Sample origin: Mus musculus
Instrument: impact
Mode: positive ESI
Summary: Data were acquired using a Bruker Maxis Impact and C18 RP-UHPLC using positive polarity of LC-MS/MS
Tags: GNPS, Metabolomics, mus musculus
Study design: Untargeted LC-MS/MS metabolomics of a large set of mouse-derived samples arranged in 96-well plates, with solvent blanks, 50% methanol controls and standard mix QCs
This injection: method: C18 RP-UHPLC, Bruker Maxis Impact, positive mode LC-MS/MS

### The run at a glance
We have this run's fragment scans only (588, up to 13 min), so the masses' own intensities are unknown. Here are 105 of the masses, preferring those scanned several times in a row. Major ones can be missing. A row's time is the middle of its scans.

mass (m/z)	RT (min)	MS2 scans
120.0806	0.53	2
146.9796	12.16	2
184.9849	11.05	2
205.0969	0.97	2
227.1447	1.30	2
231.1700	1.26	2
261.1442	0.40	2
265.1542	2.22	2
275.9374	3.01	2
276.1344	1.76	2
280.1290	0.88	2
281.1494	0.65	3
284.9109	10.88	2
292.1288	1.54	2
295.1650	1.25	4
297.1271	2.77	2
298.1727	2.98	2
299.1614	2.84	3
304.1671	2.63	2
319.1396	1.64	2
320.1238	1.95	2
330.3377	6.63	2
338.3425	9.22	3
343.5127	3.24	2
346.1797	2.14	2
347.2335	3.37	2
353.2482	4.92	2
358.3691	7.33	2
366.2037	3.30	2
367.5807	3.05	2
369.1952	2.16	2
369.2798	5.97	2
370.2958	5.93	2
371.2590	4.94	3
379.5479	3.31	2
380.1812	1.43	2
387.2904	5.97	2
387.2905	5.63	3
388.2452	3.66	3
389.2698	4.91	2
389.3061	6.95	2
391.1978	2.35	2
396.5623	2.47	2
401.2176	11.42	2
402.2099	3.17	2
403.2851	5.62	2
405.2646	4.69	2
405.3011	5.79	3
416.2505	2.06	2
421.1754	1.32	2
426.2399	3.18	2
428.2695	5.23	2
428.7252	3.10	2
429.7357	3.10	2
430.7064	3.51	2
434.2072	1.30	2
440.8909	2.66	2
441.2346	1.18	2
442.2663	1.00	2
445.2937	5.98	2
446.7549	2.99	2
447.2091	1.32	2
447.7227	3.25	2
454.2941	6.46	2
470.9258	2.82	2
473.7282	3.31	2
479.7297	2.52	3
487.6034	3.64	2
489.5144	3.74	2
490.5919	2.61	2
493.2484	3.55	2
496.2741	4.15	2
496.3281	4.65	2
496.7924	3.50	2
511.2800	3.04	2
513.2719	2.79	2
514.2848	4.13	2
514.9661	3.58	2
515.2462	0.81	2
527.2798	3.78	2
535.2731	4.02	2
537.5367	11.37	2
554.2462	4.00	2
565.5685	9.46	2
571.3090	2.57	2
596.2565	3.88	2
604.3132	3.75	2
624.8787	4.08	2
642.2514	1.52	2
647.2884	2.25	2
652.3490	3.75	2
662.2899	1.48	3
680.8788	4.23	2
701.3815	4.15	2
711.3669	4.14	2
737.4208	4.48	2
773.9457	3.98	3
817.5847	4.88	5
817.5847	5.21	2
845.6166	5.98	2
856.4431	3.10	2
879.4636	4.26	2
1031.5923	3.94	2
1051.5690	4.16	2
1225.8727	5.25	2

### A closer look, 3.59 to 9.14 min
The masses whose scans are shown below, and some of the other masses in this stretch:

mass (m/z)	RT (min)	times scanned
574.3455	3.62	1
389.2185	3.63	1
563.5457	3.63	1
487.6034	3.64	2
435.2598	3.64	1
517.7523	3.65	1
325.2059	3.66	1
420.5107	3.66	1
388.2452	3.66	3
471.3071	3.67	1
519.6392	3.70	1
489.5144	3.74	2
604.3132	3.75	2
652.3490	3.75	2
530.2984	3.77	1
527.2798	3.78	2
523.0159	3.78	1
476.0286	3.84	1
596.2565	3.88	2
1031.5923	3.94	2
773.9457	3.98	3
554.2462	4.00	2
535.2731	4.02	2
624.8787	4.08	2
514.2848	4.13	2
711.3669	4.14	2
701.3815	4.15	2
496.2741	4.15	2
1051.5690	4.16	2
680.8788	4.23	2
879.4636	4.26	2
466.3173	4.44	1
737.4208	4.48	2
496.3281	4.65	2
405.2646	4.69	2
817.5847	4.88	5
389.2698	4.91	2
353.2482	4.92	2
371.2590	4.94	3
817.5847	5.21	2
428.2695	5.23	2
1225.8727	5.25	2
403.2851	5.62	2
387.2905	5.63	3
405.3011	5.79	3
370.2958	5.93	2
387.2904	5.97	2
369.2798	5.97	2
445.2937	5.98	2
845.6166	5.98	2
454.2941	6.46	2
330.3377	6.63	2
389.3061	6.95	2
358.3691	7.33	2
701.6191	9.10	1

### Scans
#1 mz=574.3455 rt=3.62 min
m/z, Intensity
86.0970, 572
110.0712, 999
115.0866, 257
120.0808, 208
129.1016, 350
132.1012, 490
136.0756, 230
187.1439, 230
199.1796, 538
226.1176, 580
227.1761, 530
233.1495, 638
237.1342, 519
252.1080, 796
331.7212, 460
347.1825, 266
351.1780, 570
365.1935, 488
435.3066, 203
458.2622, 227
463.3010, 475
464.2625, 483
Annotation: Tentative composition C26H48N5O9+. This spectrum alone may not be enough to confirm it. Estimated probability 0.55.

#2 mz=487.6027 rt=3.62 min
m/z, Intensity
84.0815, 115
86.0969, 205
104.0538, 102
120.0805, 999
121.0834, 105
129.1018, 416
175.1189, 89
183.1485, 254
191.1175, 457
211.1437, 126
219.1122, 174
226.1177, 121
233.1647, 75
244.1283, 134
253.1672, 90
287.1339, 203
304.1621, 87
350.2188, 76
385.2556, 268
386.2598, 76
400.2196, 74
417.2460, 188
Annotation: By mass alone: 86.0969 C5H12N+, 84.0815 C5H10N+.

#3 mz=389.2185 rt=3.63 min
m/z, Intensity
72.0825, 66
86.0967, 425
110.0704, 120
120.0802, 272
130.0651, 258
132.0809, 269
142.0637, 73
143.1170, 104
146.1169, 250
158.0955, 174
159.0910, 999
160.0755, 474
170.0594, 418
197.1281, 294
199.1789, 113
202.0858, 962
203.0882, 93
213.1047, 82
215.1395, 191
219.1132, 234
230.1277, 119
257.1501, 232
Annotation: Tentatively CC(C)CC(N)C(=O)NC(C)C(=O)NC(Cc1c[nH]c2ccccc12)C(=O)O or a related isomer (C20H28N4O4, [M+H]+). A better scan would help confirm this. Estimated probability 0.51.

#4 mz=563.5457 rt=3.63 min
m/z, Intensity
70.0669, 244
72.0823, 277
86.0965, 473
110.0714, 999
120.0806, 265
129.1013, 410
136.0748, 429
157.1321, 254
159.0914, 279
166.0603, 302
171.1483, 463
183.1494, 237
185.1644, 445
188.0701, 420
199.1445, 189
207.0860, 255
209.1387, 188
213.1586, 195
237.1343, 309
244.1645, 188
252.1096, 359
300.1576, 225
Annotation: By mass alone: 159.0914 C10H11N2+, 86.0965 C5H12N+.

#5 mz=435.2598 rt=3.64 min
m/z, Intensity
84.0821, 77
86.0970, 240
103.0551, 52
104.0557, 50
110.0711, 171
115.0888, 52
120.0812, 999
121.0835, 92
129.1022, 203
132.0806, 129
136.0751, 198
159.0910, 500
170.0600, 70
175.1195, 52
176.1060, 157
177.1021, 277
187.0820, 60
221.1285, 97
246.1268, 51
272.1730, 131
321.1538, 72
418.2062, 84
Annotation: Likely formula C22H34N4O5 ([M+H]+, ion C22H35N4O5+). Estimated probability 0.82. Class: Polypeptides. A better scan would help confirm this.
Structure candidates for C22H34N4O5 [M+H]+, most likely first: CC(C)CC(NC(=O)C(Cc1ccccc1)NC(=O)CN)C(=O)NC(C(=O)O)C(C)C (in silico) (0.15); other (0.85)

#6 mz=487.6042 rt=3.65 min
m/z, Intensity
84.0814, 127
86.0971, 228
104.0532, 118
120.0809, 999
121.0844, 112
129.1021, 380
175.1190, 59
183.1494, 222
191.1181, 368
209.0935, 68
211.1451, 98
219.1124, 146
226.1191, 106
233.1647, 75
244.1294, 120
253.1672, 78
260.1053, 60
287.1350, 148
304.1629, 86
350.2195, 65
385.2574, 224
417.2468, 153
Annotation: By mass alone: 86.0971 C5H12N+, 84.0814 C5H10N+.

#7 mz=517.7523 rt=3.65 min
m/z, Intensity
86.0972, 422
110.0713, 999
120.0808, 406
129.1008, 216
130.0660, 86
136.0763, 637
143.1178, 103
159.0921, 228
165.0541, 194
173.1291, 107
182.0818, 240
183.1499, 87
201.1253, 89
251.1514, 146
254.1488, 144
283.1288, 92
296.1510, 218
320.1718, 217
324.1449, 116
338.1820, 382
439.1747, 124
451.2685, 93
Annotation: By mass alone: 159.0921 C10H11N2+, 143.1178 C7H15N2O+, 136.0763 C8H10NO+, 110.0713 C5H8N3+, 86.0972 C5H12N+.

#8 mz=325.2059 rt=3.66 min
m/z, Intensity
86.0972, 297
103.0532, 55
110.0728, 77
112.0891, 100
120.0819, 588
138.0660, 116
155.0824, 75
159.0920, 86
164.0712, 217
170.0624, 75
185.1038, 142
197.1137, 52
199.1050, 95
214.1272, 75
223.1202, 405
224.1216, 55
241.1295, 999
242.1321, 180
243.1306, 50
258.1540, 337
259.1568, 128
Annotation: By mass alone: 138.0660 C6H8N3O+, 86.0972 C5H12N+.

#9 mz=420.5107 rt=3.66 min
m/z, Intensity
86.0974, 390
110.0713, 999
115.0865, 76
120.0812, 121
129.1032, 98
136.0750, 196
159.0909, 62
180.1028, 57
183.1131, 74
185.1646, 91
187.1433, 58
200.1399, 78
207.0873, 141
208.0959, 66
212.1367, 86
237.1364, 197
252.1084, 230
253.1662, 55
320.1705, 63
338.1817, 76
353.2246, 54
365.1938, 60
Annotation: By mass alone: 159.0909 C10H11N2+, 115.0865 C5H11N2O+, 110.0713 C5H8N3+.

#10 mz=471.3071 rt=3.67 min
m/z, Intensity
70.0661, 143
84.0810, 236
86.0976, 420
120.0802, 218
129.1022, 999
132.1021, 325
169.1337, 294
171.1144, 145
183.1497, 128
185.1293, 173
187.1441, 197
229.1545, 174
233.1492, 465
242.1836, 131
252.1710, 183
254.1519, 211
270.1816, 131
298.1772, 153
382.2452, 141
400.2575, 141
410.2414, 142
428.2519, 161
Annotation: By mass alone: 169.1337 C9H17N2O+, 132.1021 C6H14NO2+, 84.0810 C5H10N+.

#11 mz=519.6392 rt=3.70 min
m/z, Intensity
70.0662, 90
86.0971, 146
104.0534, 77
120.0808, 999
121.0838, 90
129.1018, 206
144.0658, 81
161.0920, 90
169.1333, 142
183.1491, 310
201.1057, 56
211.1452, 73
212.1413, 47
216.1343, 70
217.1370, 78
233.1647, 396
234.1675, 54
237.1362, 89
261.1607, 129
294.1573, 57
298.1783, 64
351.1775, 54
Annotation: By mass alone: 161.0920 C6H13N2O3+, 144.0658 C6H10NO3+, 86.0971 C5H12N+.

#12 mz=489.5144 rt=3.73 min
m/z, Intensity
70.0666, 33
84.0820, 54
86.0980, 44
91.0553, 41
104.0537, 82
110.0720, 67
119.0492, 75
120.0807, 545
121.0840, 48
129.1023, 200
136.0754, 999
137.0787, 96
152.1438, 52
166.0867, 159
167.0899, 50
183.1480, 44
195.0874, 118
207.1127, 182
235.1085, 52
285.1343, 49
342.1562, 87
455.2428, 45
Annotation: By mass alone: 152.1438 C10H18N+.

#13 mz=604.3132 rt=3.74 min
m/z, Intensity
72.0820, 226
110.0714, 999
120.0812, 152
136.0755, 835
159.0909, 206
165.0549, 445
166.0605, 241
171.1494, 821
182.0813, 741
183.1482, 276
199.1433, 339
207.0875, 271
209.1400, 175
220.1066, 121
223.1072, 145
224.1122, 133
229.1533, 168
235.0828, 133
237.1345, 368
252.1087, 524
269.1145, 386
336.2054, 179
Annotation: By mass alone: 171.1494 C9H19N2O+, 159.0909 C10H11N2+.

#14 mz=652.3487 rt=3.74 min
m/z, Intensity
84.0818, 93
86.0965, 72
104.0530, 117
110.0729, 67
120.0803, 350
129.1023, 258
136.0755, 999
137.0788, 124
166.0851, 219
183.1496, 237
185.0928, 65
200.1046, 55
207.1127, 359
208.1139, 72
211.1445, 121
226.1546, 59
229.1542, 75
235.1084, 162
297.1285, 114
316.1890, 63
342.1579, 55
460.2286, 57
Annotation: By mass alone: 86.0965 C5H12N+.

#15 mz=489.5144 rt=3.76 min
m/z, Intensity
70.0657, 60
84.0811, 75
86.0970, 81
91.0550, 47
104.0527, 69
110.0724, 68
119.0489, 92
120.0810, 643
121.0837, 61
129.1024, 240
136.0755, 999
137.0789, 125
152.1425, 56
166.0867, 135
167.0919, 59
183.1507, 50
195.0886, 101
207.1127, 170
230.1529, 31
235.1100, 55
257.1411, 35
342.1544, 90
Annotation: By mass alone: 152.1425 C10H18N+, 86.0970 C5H12N+, 84.0811 C5H10N+, 70.0657 C4H8N+.

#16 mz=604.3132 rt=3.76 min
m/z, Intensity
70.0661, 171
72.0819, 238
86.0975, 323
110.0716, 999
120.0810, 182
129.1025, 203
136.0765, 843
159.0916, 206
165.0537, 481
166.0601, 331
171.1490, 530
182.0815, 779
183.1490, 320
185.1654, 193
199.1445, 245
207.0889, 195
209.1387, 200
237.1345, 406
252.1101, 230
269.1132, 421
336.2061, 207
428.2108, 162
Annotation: By mass alone: 159.0916 C10H11N2+.

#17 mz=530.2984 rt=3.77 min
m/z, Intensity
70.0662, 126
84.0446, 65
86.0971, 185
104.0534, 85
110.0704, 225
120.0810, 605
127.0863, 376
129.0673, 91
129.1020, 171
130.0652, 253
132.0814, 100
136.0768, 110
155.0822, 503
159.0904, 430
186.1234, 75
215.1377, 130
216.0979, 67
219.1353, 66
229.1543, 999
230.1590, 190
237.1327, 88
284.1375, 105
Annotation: Tentative composition C27H40N5O6+. Estimated probability 0.79.
Structure candidates for C27H39N5O6 [M+H]+, most likely first: CC(C)CC(NC(=O)C1CCCN1C(=O)C(Cc1ccccc1)NC(=O)C1CCCN1C(=O)CN)C(=O)O (0.11); CCC(C)C(NC(=O)C1CCCN1C(=O)C(Cc1ccccc1)NC(=O)C1CCCN1C(=O)CN)C(=O)O (0.09); CCC(C)C(NC(=O)C1CCCN1C(=O)CNC(=O)C1CCCN1C(=O)C(N)Cc1ccccc1)C(=O)O (0.04); CC=C(NC(=O)C(C)N)C(=O)NC(Cc1ccccc1)C(=O)N1CCCC1C(=O)NC(CC(C)C)C(=O)O (in silico) (0.04); CCC(C)C(NC(=O)C1CCCN1C(=O)C(Cc1ccccc1)NC(=O)CNC(=O)C1CCCN1)C(=O)O (in silico) (0.04); other (0.68)

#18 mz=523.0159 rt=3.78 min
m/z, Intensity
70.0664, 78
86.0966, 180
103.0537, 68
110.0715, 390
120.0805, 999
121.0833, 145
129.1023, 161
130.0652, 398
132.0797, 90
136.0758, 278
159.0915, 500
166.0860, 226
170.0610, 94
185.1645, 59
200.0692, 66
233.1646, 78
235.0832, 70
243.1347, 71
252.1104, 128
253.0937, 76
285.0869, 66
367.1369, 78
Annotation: By mass alone: 159.0915 C10H11N2+, 136.0758 C8H10NO+, 130.0652 C9H8N+, 103.0537 C8H7+, 86.0966 C5H12N+.

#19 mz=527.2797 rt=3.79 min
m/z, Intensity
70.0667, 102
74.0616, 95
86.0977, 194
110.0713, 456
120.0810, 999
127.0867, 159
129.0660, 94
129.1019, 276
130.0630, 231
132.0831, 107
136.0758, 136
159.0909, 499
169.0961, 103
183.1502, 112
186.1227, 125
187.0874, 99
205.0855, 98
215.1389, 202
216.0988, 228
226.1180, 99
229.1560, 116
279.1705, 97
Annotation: By mass alone: 159.0909 C10H11N2+, 136.0758 C8H10NO+, 129.0660 C5H9N2O2+, 127.0867 C6H11N2O+, 110.0713 C5H8N3+.

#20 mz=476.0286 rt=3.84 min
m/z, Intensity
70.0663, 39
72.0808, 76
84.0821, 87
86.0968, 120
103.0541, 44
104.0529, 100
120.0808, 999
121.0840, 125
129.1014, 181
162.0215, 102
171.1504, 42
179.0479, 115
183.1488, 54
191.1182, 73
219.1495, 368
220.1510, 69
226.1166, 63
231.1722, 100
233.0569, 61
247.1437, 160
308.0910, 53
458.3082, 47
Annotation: By mass alone: 86.0968 C5H12N+, 72.0808 C4H10N+.

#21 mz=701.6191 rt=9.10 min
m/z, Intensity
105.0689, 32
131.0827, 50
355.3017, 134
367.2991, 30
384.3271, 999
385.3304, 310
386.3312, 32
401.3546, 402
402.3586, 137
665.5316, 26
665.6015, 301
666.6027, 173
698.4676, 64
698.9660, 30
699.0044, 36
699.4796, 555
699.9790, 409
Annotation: Tentative composition C44H81N2O4+. Estimated probability 0.64.

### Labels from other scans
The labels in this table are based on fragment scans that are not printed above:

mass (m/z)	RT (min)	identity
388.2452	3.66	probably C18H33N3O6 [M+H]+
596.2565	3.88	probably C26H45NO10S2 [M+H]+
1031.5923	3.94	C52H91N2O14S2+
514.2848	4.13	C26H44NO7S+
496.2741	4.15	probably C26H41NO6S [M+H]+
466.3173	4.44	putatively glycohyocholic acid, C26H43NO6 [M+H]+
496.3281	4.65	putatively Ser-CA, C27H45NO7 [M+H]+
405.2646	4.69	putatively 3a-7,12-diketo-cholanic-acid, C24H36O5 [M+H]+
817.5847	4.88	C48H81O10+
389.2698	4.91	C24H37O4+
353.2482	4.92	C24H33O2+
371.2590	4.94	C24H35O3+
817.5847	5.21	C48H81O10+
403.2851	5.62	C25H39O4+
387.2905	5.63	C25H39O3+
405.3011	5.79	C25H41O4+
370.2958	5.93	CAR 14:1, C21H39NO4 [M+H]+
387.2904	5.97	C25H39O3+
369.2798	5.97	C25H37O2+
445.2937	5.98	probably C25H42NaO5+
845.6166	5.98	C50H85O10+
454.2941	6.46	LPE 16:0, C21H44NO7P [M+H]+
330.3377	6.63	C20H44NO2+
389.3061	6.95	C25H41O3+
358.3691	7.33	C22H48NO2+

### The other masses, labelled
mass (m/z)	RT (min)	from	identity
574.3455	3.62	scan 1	tentatively C26H48N5O9+
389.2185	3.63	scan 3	tentatively CC(C)CC(N)C(=O)NC(C)C(=O)NC(Cc1c[nH]c2ccccc12)C(=O)O or an isomer, C20H28N4O4 [M+H]+
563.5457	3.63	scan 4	no label
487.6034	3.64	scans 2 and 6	no label
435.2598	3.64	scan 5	probably C22H34N4O5 [M+H]+
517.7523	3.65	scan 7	no label
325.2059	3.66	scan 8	no label
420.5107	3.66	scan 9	no label
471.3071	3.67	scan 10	no label
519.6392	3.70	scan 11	no label
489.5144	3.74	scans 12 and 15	no label
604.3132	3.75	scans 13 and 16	no label
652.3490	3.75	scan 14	no label
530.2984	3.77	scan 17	tentatively C27H40N5O6+
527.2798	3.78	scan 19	no label
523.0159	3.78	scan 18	no label
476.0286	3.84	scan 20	no label
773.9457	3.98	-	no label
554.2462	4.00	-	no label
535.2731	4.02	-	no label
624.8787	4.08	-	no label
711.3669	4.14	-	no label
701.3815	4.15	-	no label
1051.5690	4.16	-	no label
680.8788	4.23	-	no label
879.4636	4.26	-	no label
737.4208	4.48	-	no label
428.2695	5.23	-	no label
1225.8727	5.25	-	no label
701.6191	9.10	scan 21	tentatively C44H81N2O4+